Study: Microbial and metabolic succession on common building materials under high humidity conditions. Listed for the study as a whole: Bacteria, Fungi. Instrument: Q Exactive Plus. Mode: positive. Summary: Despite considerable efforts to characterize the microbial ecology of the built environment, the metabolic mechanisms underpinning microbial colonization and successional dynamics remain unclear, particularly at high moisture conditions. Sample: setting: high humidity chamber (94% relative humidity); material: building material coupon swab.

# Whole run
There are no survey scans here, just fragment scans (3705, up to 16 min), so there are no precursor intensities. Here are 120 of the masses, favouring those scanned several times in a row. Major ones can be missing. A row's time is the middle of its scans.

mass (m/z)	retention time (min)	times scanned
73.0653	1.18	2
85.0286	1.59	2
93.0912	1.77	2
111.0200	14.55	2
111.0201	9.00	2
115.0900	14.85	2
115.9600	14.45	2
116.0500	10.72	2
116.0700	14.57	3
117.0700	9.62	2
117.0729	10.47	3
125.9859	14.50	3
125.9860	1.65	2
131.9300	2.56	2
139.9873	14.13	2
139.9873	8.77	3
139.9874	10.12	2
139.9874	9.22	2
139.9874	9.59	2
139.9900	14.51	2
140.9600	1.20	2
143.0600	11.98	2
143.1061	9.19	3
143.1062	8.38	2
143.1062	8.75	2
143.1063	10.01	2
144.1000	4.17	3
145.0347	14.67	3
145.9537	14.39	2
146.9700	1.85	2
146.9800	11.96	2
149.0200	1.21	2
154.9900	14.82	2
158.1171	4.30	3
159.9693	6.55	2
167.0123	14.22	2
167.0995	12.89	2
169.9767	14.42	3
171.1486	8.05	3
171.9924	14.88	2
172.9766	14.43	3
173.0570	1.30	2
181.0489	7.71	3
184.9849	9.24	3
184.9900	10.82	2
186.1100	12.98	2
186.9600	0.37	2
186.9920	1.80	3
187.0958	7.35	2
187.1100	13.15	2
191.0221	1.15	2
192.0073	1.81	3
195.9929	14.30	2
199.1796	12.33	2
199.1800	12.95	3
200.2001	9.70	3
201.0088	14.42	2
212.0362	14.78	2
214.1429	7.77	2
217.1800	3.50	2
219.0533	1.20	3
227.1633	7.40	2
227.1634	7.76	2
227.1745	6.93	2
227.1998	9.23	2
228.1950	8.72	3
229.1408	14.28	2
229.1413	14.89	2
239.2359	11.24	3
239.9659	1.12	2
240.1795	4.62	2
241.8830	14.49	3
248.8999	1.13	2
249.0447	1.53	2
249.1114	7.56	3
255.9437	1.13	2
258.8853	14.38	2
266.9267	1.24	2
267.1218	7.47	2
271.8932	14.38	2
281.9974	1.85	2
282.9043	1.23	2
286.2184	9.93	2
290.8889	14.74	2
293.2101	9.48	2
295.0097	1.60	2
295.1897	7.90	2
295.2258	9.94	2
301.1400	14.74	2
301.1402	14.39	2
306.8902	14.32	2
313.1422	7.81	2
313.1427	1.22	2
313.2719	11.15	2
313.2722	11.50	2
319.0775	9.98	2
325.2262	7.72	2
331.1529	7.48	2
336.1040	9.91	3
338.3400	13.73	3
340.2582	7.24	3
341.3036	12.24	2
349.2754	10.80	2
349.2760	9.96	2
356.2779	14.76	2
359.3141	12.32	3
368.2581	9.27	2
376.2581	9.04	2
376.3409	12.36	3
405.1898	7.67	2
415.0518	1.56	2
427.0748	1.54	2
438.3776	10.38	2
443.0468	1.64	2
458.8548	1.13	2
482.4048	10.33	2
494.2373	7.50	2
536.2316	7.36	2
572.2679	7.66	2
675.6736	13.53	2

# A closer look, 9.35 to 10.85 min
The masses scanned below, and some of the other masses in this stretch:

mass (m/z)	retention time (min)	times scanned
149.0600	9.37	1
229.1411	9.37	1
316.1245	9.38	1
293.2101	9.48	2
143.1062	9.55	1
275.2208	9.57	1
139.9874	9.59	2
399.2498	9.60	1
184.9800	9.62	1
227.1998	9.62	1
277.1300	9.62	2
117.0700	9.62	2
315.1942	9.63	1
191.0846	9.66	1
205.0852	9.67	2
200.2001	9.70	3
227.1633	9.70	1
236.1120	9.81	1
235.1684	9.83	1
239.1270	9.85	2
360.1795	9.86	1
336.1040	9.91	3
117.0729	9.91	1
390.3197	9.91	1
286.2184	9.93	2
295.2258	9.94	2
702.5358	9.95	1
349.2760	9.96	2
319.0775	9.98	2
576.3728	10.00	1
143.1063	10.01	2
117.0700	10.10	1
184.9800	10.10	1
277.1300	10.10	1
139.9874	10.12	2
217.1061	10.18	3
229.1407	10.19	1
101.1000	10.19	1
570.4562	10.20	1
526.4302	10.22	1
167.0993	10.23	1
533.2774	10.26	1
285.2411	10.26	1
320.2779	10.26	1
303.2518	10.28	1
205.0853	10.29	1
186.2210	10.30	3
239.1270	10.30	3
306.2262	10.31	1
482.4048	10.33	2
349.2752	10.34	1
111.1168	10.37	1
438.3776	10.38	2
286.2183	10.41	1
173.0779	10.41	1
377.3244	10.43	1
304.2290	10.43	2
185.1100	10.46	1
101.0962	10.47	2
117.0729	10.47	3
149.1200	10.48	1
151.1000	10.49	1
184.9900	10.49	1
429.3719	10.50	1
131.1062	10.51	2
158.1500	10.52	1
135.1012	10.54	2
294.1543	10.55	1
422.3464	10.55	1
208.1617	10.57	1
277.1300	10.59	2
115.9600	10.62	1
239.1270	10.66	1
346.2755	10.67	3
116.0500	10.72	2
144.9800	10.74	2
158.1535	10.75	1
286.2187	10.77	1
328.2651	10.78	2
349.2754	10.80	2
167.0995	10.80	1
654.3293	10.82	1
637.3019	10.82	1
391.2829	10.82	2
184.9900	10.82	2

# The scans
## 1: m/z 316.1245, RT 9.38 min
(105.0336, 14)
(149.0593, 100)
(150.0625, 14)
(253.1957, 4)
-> Best ion formula, uncertain: C18H19O5+. What was isolated is the M+1 isotope of that ion.

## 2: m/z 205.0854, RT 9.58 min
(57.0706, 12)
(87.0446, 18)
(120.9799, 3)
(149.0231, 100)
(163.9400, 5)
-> Composition C12H13O3+; not identified further.
Assigned peaks:
  149.0231 C8H5O3+ (loss of C4H8)
  87.0446 C4H7O2+ (loss of C8H6O)
  57.0706 C4H9+ (loss of C8H4O3)

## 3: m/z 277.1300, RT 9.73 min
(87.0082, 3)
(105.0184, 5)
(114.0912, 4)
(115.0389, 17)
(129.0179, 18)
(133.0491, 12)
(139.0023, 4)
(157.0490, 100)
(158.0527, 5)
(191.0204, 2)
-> Putatively Triethyl citrate (C12H20O7, [M+H]+): CCOC(=O)CC(O)(CC(=O)OCC)C(=O)OCC Stereochemistry is not determined.
Assigned peaks:
  157.0490 C7H9O4+ (loss of C5H12O3)
  133.0491 C5H9O4+ (loss of C7H12O3)
  129.0179 C5H5O4+ (loss of C7H16O3)
  115.0389 C5H7O3+ (loss of C7H14O4)
  105.0184 C3H5O4+ (loss of C9H16O3)
  87.0082 C3H3O3+ (loss of C9H18O4)

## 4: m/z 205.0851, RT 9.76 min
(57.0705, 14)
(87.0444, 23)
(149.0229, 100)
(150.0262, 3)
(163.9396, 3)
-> Composition C12H13O3+; not identified further.
Assigned peaks:
  149.0229 C8H5O3+ (loss of C4H8)
  87.0444 C4H7O2+ (loss of C8H6O)
  57.0705 C4H9+ (loss of C8H4O3)

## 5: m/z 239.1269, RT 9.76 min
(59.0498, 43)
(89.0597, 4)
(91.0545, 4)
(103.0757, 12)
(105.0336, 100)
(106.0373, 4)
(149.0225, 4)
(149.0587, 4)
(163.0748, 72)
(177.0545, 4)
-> Ion C13H19O4+, likely [M+H]+ of C13H18O4; structure open.
Possible structures for C13H18O4 [M+H]+ (probability):
  14% 2-[2-(2-methoxyethoxy)ethoxy]-1-phenylethanone, COCCOCCOCC(=O)c1ccccc1
  9% 1-(2-hydroxypropoxy)propan-2-yl benzoate, CC(O)COCC(C)OC(=O)c1ccccc1
  77% something else
Assigned peaks:
  177.0545 C10H9O3+
  163.0748 C10H11O2+ (loss of C3H8O2)
  149.0587 C9H9O2+ (loss of C4H10O2)
  105.0336 C7H5O+ (loss of C6H14O3)
  103.0757 C5H11O2+ (loss of C8H8O2)
  91.0545 C7H7+ (loss of C6H12O4)
  89.0597 C4H9O2+ (loss of C9H10O2)
  59.0498 C3H7O+ (loss of C10H12O3)

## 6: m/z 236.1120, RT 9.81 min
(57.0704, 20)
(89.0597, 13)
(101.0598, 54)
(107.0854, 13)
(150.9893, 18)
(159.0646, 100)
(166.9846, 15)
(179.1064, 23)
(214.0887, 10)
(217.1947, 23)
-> Ion C9H18NO6+, likely [M+NH4]+ of C9H14O6; structure open.
Possible structures for C9H14O6 [M+NH4]+ (probability):
  11% 1,1-diacetyloxypropan-2-yl acetate, CC(=O)OC(C)C(OC(C)=O)OC(C)=O
  11% triacetin, CC(=O)OCC(COC(C)=O)OC(C)=O
  4% 2-[1,3-bis(oxiran-2-yloxy)propan-2-yloxy]oxirane, C(OC1CO1)C(COC1CO1)OC1CO1
  3% (3-acetyloxy-5-methyl-1,4-dioxan-2-yl) acetate, CC(=O)OC1OCC(C)OC1OC(C)=O
  71% something else
Assigned peaks:
  159.0646 C7H11O4+ (loss of C2H7NO2)
  107.0854 C8H11+
  101.0598 C5H9O2+ (loss of C4H9NO4)
  89.0597 C4H9O2+ (loss of C5H9NO4)
  57.0704 C4H9+ (loss of C5H9NO6)

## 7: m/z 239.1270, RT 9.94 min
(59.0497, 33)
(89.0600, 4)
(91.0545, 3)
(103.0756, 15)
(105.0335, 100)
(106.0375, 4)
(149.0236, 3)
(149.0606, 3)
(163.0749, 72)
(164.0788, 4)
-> Ion C13H19O4+, likely [M+H]+ of C13H18O4; structure open.
Possible structures for C13H18O4 [M+H]+ (probability):
  14% 2-[2-(2-methoxyethoxy)ethoxy]-1-phenylethanone, COCCOCCOCC(=O)c1ccccc1
  9% 1-(2-hydroxypropoxy)propan-2-yl benzoate, CC(O)COCC(C)OC(=O)c1ccccc1
  77% something else
Assigned peaks:
  163.0749 C10H11O2+ (loss of C3H8O2)
  105.0335 C7H5O+ (loss of C6H14O3)
  103.0756 C5H11O2+ (loss of C8H8O2)
  89.0600 C4H9O2+ (loss of C9H10O2)
  59.0497 C3H7O+ (loss of C10H12O3)

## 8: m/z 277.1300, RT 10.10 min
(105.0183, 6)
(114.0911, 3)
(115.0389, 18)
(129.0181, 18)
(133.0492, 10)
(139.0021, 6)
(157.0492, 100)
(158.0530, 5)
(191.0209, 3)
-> [M+H]+ of Triethyl citrate (C12H20O7); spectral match. CCOC(=O)CC(O)(CC(=O)OCC)C(=O)OCC Isomers are not excluded.
Assigned peaks:
  157.0492 C7H9O4+ (loss of C5H12O3)
  133.0492 C5H9O4+ (loss of C7H12O3)
  129.0181 C5H5O4+ (loss of C7H16O3)
  115.0389 C5H7O3+ (loss of C7H14O4)
  105.0183 C3H5O4+ (loss of C9H16O3)

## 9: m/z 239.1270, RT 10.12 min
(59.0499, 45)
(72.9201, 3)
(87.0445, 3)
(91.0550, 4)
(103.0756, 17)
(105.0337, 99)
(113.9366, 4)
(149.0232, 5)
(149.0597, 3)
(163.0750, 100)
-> Ion C13H19O4+, likely [M+H]+ of C13H18O4; structure open.
Possible structures for C13H18O4 [M+H]+ (probability):
  14% 2-[2-(2-methoxyethoxy)ethoxy]-1-phenylethanone, COCCOCCOCC(=O)c1ccccc1
  9% 1-(2-hydroxypropoxy)propan-2-yl benzoate, CC(O)COCC(C)OC(=O)c1ccccc1
  77% something else
Assigned peaks:
  163.0750 C10H11O2+ (loss of C3H8O2)
  105.0337 C7H5O+ (loss of C6H14O3)
  103.0756 C5H11O2+ (loss of C8H8O2)
  91.0550 C7H7+ (loss of C6H12O4)
  59.0499 C3H7O+ (loss of C10H12O3)

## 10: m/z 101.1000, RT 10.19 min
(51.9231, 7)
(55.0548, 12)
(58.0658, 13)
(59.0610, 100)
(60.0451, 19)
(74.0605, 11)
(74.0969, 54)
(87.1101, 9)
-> No annotation.

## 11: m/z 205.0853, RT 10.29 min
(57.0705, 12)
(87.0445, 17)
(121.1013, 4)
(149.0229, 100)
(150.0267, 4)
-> Composition C12H13O3+; not identified further.
Assigned peaks:
  149.0229 C8H5O3+ (loss of C4H8)
  121.1013 C9H13+ (loss of C3O3)
  87.0445 C4H7O2+ (loss of C8H6O)
  57.0705 C4H9+ (loss of C8H4O3)

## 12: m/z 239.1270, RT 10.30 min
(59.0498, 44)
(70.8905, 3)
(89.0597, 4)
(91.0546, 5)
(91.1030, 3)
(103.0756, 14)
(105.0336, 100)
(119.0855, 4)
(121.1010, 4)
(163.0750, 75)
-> Ion C13H19O4+, likely [M+H]+ of C13H18O4; structure open.
Possible structures for C13H18O4 [M+H]+ (probability):
  14% 2-[2-(2-methoxyethoxy)ethoxy]-1-phenylethanone, COCCOCCOCC(=O)c1ccccc1
  9% 1-(2-hydroxypropoxy)propan-2-yl benzoate, CC(O)COCC(C)OC(=O)c1ccccc1
  77% something else
Assigned peaks:
  163.0750 C10H11O2+ (loss of C3H8O2)
  105.0336 C7H5O+ (loss of C6H14O3)
  103.0756 C5H11O2+ (loss of C8H8O2)
  91.0546 C7H7+ (loss of C6H12O4)
  89.0597 C4H9O2+ (loss of C9H10O2)
  59.0498 C3H7O+ (loss of C10H12O3)

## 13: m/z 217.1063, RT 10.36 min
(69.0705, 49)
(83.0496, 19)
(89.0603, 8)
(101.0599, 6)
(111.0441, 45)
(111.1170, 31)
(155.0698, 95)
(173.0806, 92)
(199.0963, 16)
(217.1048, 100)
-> Tentatively Lactone G (AA-DEG), O=C1CCCCC(=O)OCCOCCO1 (C10H16O5, [M+H]+).
Possible structures (probability):
  66% Lactone G (AA-DEG), O=C1CCCCC(=O)OCCOCCO1 as [M+H]+
  7% bis(2-hydroxyethyl) hexanedioate, O=C(CCCCC(=O)OCCO)OCCO as [M+H-H2O]+
  6% 6-[2-(2-hydroxyethoxy)ethoxy]-6-oxohexanoic acid, O=C(O)CCCCC(=O)OCCOCCO as [M+H-H2O]+
  21% something else
Assigned peaks:
  217.1048 C10H17O5+ (precursor)
  199.0963 C10H15O4+ (loss of H2O)
  173.0806 C8H13O4+ (loss of C2H4O)
  155.0698 C8H11O3+ (loss of C2H6O2)
  111.1170 C8H15+ (loss of C2H2O5)
  111.0441 C6H7O2+ (loss of C4H10O3)
  101.0599 C5H9O2+ (loss of C5H8O3)
  89.0603 C4H9O2+ (loss of C6H8O3)
  83.0496 C5H7O+ (loss of C5H10O4)
  69.0705 C5H9+ (loss of C5H8O5)

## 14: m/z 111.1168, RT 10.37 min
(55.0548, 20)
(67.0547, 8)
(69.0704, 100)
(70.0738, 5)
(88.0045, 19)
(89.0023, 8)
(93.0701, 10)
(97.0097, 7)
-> Composition C8H15+; not identified further. Possibly formed in the source.
Assigned peaks:
  69.0704 C5H9+ (loss of C3H6)
  67.0547 C5H7+ (loss of C3H8)
  55.0548 C4H7+ (loss of C4H8)

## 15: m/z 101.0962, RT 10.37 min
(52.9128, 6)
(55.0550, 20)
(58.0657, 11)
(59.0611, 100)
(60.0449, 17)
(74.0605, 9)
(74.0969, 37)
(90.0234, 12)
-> Best ion formula, uncertain: C6H13O+. This scan alone may not settle the call. Much of the strong signal is not assigned to this ion.

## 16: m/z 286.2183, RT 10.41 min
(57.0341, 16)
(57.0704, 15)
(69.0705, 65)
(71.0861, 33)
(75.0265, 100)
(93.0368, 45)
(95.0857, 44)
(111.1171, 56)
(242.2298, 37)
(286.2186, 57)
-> Best ion formula, uncertain: C19H28NO+. Possibly formed in the source.
Assigned peaks:
  286.2186 C19H28NO+ (precursor)
  111.1171 C8H15+ (loss of C11H13NO)
  95.0857 C7H11+ (loss of C12H17NO)
  71.0861 C5H11+
  69.0705 C5H9+
  57.0704 C4H9+
  57.0341 C3H5O+

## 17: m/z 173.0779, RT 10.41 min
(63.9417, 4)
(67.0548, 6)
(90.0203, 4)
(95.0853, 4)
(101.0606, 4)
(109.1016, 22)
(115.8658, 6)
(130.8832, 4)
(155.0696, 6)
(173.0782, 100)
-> Best ion formula, uncertain: C6H14NaO4+.

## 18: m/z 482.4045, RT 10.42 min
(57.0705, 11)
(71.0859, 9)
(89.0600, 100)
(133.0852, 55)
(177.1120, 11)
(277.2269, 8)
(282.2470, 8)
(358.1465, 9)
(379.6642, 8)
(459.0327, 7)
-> Ion C25H56NO7+, likely [M+NH4]+ of C25H52O7; structure open. Class: Organooxygen compounds.
Possible structures for C25H52O7 [M+NH4]+ (probability):
  51% CCCCCCCCCCCCCOCCOCCOCCOCCOCCOCCO
  4% CC(C)CCCCCCCCCCOCCOCCOCCOCCOCCOCCO
  45% something else
Assigned peaks:
  71.0859 C5H11+
  57.0705 C4H9+

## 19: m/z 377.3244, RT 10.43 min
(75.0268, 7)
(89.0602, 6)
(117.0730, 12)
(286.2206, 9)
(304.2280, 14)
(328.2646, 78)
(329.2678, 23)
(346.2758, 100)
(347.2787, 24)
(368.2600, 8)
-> Composition C21H45O5+; not identified further. This scan alone may not settle the call. Much of the strong signal is not assigned to this ion.

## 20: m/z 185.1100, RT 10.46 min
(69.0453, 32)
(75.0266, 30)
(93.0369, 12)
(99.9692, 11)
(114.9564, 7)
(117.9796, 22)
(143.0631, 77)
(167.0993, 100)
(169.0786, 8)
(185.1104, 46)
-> Losses from the precursor: H2O to 167.0993, C3H6 to 143.0631. Fragments with one fitting formula: 69.0453 C3H5N2+.

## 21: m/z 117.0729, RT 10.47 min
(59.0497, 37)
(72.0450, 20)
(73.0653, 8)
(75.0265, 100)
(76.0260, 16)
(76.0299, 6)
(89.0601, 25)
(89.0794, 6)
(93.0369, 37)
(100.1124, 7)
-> Losses from the precursor: C3H6 to 75.0265.

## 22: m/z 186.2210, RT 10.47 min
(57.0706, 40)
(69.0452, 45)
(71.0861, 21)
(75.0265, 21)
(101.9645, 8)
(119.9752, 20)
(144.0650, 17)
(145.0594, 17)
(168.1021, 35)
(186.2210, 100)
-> Composition C12H28N+; not identified further.

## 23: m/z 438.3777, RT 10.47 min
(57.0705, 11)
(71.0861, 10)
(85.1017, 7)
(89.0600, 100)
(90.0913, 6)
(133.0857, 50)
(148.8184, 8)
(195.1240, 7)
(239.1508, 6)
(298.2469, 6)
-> Ion C23H52NO6+, likely [M+NH4]+ of C23H48O6; structure open. Class: Organooxygen compounds.
Possible structures for C23H48O6 [M+NH4]+ (probability):
  28% 2-[2-[2-[2-(2-tridecoxyethoxy)ethoxy]ethoxy]ethoxy]ethanol, CCCCCCCCCCCCCOCCOCCOCCOCCOCCO
  72% something else
Assigned peaks:
  195.1240 C8H19O5+
  85.1017 C6H13+
  71.0861 C5H11+
  57.0705 C4H9+

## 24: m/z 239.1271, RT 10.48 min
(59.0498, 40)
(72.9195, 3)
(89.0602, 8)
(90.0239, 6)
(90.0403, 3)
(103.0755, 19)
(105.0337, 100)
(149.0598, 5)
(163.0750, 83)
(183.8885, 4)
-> Ion C13H19O4+, likely [M+H]+ of C13H18O4; structure open.
Possible structures for C13H18O4 [M+H]+ (probability):
  14% 2-[2-(2-methoxyethoxy)ethoxy]-1-phenylethanone, COCCOCCOCC(=O)c1ccccc1
  9% 1-(2-hydroxypropoxy)propan-2-yl benzoate, CC(O)COCC(C)OC(=O)c1ccccc1
  77% something else
Assigned peaks:
  163.0750 C10H11O2+ (loss of C3H8O2)
  149.0598 C9H9O2+ (loss of C4H10O2)
  105.0337 C7H5O+ (loss of C6H14O3)
  103.0755 C5H11O2+ (loss of C8H8O2)
  89.0602 C4H9O2+ (loss of C9H10O2)
  59.0498 C3H7O+ (loss of C10H12O3)

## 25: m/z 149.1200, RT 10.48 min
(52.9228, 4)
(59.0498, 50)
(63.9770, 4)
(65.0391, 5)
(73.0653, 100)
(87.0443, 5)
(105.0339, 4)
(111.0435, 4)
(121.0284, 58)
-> No annotation.

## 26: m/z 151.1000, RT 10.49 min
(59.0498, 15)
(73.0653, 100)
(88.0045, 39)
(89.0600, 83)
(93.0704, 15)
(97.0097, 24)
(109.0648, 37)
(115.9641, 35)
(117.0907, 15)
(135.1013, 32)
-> Fragments with one fitting formula: 93.0704 C7H9+.

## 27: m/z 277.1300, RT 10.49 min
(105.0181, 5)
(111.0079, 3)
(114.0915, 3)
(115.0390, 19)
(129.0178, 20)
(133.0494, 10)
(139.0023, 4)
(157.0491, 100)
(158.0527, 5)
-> Neutral formula C12H20O7 ([M+H]+); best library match Triethyl citrate, SMILES CCOC(=O)CC(O)(CC(=O)OCC)C(=O)OCC. A positional isomer or stereoisomer could give the same spectrum. Compound class: Organic acids and derivatives / Carboxylic acids and derivatives.
Assigned peaks:
  157.0491 C7H9O4+ (loss of C5H12O3)
  133.0494 C5H9O4+ (loss of C7H12O3)
  129.0178 C5H5O4+ (loss of C7H16O3)
  115.0390 C5H7O3+ (loss of C7H14O4)
  111.0079 C5H3O3+
  105.0181 C3H5O4+ (loss of C9H16O3)

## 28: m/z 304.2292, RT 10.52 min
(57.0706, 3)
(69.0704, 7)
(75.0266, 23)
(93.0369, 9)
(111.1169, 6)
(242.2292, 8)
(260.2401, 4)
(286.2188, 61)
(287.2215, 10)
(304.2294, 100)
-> Losses from the precursor: H2O to 286.2188. Fragments with one fitting formula: 111.1169 C8H15+, 69.0704 C5H9+. Tentative formulas, best first: C16H34NO2S+, score 0.46.

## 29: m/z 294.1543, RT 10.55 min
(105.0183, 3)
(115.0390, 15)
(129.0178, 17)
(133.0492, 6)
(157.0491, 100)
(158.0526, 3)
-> [M+NH4]+ of C12H20O7, probably Triethyl citrate, CCOC(=O)CC(O)(CC(=O)OCC)C(=O)OCC. Class: Carboxylic acids and derivatives.
Possible structures for C12H20O7 [M+NH4]+ (probability):
  88% Triethyl citrate, CCOC(=O)CC(O)(CC(=O)OCC)C(=O)OCC
  12% something else
Assigned peaks:
  157.0491 C7H9O4+
  133.0492 C5H9O4+ (loss of C7H15NO3)
  129.0178 C5H5O4+
  115.0390 C5H7O3+ (loss of C7H17NO4)

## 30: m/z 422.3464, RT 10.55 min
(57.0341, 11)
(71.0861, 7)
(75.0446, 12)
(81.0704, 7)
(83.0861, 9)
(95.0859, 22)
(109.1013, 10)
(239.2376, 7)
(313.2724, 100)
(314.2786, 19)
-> [M+NH4]+ of C22H44O6; a weak lead is [3-(2,3-dihydroxypropoxy)-2-hydroxypropyl] hexadecanoate, CCCCCCCCCCCCCCCC(=O)OCC(O)COCC(O)CO or something close to it. Class: Glycerolipids.
Possible structures for C22H44O6 [M+NH4]+ (probability):
  42% [3-(2,3-dihydroxypropoxy)-2-hydroxypropyl] hexadecanoate, CCCCCCCCCCCCCCCC(=O)OCC(O)COCC(O)CO
  5% CC(C)CCCCCCCCCCCCC(=O)OCC(O)COCC(O)CO
  5% CCCCCCCCCCCCCCCC(=O)OC(CO)COCC(O)CO (in silico)
  4% [2-(2,3-dihydroxypropoxy)-3-hydroxypropyl] hexadecanoate, CCCCCCCCCCCCCCCC(=O)OCC(CO)OCC(O)CO
  44% something else
Assigned peaks:
  313.2724 C19H37O3+
  109.1013 C8H13+
  95.0859 C7H11+
  83.0861 C6H11+
  81.0704 C6H9+
  75.0446 C3H7O2+
  71.0861 C5H11+
  57.0341 C3H5O+

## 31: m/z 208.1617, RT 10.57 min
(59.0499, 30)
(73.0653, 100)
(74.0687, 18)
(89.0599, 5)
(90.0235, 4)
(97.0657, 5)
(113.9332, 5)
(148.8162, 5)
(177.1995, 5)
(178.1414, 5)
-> Ion C10H23O4+, likely [M+H]+ of C10H22O4; structure open. Class: Organooxygen compounds. What was isolated is the M+1 isotope of that ion.

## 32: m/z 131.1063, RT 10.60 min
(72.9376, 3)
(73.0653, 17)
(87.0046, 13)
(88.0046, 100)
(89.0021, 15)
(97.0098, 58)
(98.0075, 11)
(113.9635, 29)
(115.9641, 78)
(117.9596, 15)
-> Ion C7H15O2+, likely [M+H]+ of C7H14O2; structure open. Much of the strong signal is not assigned to this ion.

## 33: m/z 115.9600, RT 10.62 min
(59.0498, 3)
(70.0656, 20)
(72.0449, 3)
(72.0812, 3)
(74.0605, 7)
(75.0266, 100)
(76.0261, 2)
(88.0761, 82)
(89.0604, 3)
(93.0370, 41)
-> No confident match or formula.

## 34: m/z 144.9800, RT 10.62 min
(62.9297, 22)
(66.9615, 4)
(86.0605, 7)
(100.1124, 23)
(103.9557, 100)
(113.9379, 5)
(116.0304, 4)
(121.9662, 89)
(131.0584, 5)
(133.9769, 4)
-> Likely inorganic or metal-containing ion.

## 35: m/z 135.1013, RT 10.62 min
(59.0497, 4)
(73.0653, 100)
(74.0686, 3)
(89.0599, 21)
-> [M+H]+ of C6H14O3, probably 2-(2-Ethoxyethoxy)ethanol, CCOCCOCCO. Class: Organooxygen compounds.
Possible structures for C6H14O3 [M+H]+ (probability):
  80% 2-(2-Ethoxyethoxy)ethanol, CCOCCOCCO
  20% something else
Assigned peaks:
  89.0599 C4H9O2+ (loss of C2H6O)
  73.0653 C4H9O+ (loss of C2H6O2)

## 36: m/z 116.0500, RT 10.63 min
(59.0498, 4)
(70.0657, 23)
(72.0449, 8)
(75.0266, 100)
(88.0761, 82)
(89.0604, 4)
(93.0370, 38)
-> Unassigned.

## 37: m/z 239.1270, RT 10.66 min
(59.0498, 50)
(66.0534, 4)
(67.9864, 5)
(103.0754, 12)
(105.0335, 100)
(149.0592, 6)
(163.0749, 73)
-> Ion C13H19O4+, likely [M+H]+ of C13H18O4; structure open.
Possible structures for C13H18O4 [M+H]+ (probability):
  14% 2-[2-(2-methoxyethoxy)ethoxy]-1-phenylethanone, COCCOCCOCC(=O)c1ccccc1
  9% 1-(2-hydroxypropoxy)propan-2-yl benzoate, CC(O)COCC(C)OC(=O)c1ccccc1
  77% something else
Assigned peaks:
  163.0749 C10H11O2+ (loss of C3H8O2)
  149.0592 C9H9O2+ (loss of C4H10O2)
  105.0335 C7H5O+ (loss of C6H14O3)
  103.0754 C5H11O2+ (loss of C8H8O2)
  59.0498 C3H7O+ (loss of C10H12O3)

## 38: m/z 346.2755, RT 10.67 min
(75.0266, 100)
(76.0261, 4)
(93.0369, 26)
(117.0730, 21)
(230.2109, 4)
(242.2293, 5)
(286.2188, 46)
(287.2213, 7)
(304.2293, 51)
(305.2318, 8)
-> Losses from the precursor: C3H6 to 304.2293. Tentative formulas, best first: C19H40NO2S+, score 0.11.

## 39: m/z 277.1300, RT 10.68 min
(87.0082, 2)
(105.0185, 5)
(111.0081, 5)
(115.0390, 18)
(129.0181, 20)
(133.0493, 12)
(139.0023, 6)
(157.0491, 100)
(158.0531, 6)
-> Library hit: Triethyl citrate; C12H20O7; [M+H]+; O(CC)C(=O)CC(O)(CC(=O)OCC)C(=O)OCC. No standard was run, so an isomer is possible. (Organic acids and derivatives > Carboxylic acids and derivatives).
Assigned peaks:
  157.0491 C7H9O4+ (loss of C5H12O3)
  133.0493 C5H9O4+ (loss of C7H12O3)
  129.0181 C5H5O4+ (loss of C7H16O3)
  115.0390 C5H7O3+ (loss of C7H14O4)
  111.0081 C5H3O3+
  105.0185 C3H5O4+ (loss of C9H16O3)
  87.0082 C3H3O3+ (loss of C9H18O4)

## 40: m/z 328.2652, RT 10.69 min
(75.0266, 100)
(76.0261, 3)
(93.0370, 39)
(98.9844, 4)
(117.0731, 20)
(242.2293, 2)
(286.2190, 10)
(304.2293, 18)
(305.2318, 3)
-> Tentative formulas, best first: C19H38NOS+, score 0.27.

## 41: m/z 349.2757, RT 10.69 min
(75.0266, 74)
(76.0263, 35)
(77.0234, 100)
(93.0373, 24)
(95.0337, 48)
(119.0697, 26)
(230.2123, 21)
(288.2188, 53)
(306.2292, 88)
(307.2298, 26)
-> Fragments with one fitting formula: 119.0697 C5H11O3+, 77.0234 C2H5O3+.

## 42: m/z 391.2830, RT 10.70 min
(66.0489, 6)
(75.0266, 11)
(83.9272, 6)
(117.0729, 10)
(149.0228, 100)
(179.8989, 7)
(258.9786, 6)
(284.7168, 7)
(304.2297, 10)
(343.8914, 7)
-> Composition C24H39O4+; not identified further. Class: Benzene and substituted derivatives.
Assigned peaks:
  149.0228 C8H5O3+

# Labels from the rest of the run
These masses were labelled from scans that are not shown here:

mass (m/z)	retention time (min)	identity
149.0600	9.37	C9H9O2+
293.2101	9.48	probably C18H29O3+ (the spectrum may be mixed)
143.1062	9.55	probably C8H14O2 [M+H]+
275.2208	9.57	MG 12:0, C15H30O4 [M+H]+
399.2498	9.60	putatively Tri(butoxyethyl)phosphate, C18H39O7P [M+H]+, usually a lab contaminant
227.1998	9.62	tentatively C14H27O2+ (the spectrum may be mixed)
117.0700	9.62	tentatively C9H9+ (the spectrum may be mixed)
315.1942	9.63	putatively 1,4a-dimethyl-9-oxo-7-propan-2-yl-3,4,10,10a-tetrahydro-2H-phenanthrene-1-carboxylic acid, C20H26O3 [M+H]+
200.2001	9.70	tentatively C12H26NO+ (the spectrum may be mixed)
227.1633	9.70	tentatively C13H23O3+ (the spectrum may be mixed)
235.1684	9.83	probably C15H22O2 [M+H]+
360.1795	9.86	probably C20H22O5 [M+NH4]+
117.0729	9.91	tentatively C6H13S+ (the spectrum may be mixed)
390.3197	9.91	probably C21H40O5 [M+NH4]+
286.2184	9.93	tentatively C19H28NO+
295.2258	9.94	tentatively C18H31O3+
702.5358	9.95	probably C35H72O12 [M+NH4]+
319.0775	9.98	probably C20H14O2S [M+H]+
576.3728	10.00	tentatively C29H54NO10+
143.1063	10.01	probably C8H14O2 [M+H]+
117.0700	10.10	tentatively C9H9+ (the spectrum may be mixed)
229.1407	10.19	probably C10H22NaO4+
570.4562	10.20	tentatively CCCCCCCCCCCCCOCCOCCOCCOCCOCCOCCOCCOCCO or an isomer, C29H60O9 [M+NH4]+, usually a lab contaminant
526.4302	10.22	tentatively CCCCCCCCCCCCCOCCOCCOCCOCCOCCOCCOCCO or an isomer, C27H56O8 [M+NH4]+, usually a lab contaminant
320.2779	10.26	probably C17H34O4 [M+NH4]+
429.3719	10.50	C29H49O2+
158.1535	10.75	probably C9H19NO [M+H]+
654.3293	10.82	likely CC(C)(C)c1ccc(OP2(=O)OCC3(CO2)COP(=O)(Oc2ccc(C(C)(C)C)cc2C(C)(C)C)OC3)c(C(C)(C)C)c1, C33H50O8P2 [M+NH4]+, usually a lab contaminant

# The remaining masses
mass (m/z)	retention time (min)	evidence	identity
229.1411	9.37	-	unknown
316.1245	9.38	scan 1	perhaps an isotope peak of C18H19O5+
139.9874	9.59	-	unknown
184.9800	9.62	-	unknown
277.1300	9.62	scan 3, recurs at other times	putatively Triethyl citrate, C12H20O7 [M+H]+, usually a lab contaminant (perhaps background, or a peak's tail)
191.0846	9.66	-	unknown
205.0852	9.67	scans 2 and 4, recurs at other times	C12H13O3+ (perhaps background, or a peak's tail)
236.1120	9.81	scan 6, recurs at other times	probably C9H14O6 [M+NH4]+ (perhaps background, or a peak's tail)
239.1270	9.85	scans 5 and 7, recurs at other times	probably C13H18O4 [M+H]+ (perhaps background, or a peak's tail)
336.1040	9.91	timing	probably [M+NH4]+ of the molecule that gives 319.0775 (C20H14O2S)
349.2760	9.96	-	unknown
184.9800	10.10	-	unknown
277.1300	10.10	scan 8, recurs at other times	putatively Triethyl citrate, C12H20O7 [M+H]+, usually a lab contaminant (perhaps background, or a peak's tail)
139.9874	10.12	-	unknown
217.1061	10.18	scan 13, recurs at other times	tentatively Lactone G (AA-DEG), C10H16O5 [M+H]+, usually a lab contaminant (perhaps background, or a peak's tail)
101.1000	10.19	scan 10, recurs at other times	unknown (perhaps background, or a peak's tail)
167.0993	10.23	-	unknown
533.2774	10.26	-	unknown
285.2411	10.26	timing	probably [M+H-H2O]+ of the molecule that gives 320.2779 (C17H34O4)
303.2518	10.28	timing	probably [M+H]+ of the molecule that gives 320.2779 (C17H34O4)
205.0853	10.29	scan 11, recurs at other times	C12H13O3+ (perhaps background, or a peak's tail)
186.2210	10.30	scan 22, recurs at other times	probably C12H28N+ (perhaps background, or a peak's tail)
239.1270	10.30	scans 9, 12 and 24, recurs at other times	probably C13H18O4 [M+H]+ (perhaps background, or a peak's tail)
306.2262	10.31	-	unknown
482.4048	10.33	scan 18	probably C25H52O7 [M+NH4]+
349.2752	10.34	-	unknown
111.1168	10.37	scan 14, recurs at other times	C8H15+ (perhaps background, or a peak's tail)
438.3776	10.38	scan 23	probably C23H48O6 [M+NH4]+
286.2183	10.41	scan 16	tentatively C19H28NO+
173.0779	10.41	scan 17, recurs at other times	tentatively C6H14NaO4+ (perhaps background, or a peak's tail)
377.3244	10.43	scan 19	probably C21H45O5+ (the spectrum may be mixed)
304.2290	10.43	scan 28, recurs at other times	unknown (perhaps background, or a peak's tail)
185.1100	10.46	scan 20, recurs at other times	unknown (perhaps background, or a peak's tail)
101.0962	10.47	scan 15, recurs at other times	tentatively C6H13O+ (the spectrum may be mixed) (perhaps background, or a peak's tail)
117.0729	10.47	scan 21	unknown
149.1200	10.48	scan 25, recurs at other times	unknown (perhaps background, or a peak's tail)
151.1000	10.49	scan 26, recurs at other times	unknown (perhaps background, or a peak's tail)
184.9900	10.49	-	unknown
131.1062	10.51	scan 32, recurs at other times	probably C7H14O2 [M+H]+ (the spectrum may be mixed) (perhaps background, or a peak's tail)
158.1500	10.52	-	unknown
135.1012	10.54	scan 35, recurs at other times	likely 2-(2-Ethoxyethoxy)ethanol, C6H14O3 [M+H]+, usually a lab contaminant (perhaps background, or a peak's tail)
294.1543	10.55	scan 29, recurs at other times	likely Triethyl citrate, C12H20O7 [M+NH4]+, usually a lab contaminant (perhaps background, or a peak's tail)
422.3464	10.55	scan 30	tentatively [3-(2,3-dihydroxypropoxy)-2-hydroxypropyl] hexadecanoate or an isomer, C22H44O6 [M+NH4]+, usually a lab contaminant
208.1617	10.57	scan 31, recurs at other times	perhaps an isotope peak of C10H23O4+ (perhaps background, or a peak's tail)
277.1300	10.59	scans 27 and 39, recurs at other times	putatively Triethyl citrate, C12H20O7 [M+H]+, usually a lab contaminant (perhaps background, or a peak's tail)
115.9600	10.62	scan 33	unknown
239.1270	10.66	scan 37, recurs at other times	probably C13H18O4 [M+H]+ (perhaps background, or a peak's tail)
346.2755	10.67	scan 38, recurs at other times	unknown (perhaps background, or a peak's tail)
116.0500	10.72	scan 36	unknown
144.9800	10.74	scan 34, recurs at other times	probably an inorganic or metal-containing ion (perhaps background, or a peak's tail)
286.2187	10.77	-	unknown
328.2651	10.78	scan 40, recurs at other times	unknown (perhaps background, or a peak's tail)
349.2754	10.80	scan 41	unknown
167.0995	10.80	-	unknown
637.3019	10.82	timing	probably [M+H]+ of the molecule that gives 654.3293 (C33H50O8P2), usually a lab contaminant
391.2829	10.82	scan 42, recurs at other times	C24H39O4+ (perhaps background, or a peak's tail)
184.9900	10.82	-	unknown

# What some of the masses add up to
- At 9.98 min, 2 masses probably come from one molecule, C20H14O2S: 319.0775 [M+H]+ and 336.1040 [M+NH4]+.
- At 10.26 min, 3 masses probably come from one molecule, C17H34O4: 320.2779 [M+NH4]+, 303.2518 [M+H]+ and 285.2411 [M+H-H2O]+.
- At 10.82 min, 2 masses probably come from one molecule, likely CC(C)(C)c1ccc(OP2(=O)OCC3(CO2)COP(=O)(Oc2ccc(C(C)(C)C)cc2C(C)(C)C)OC3)c(C(C)(C)C)c1 (C33H50O8P2), usually a lab contaminant: 654.3293 [M+NH4]+ and 637.3019 [M+H]+.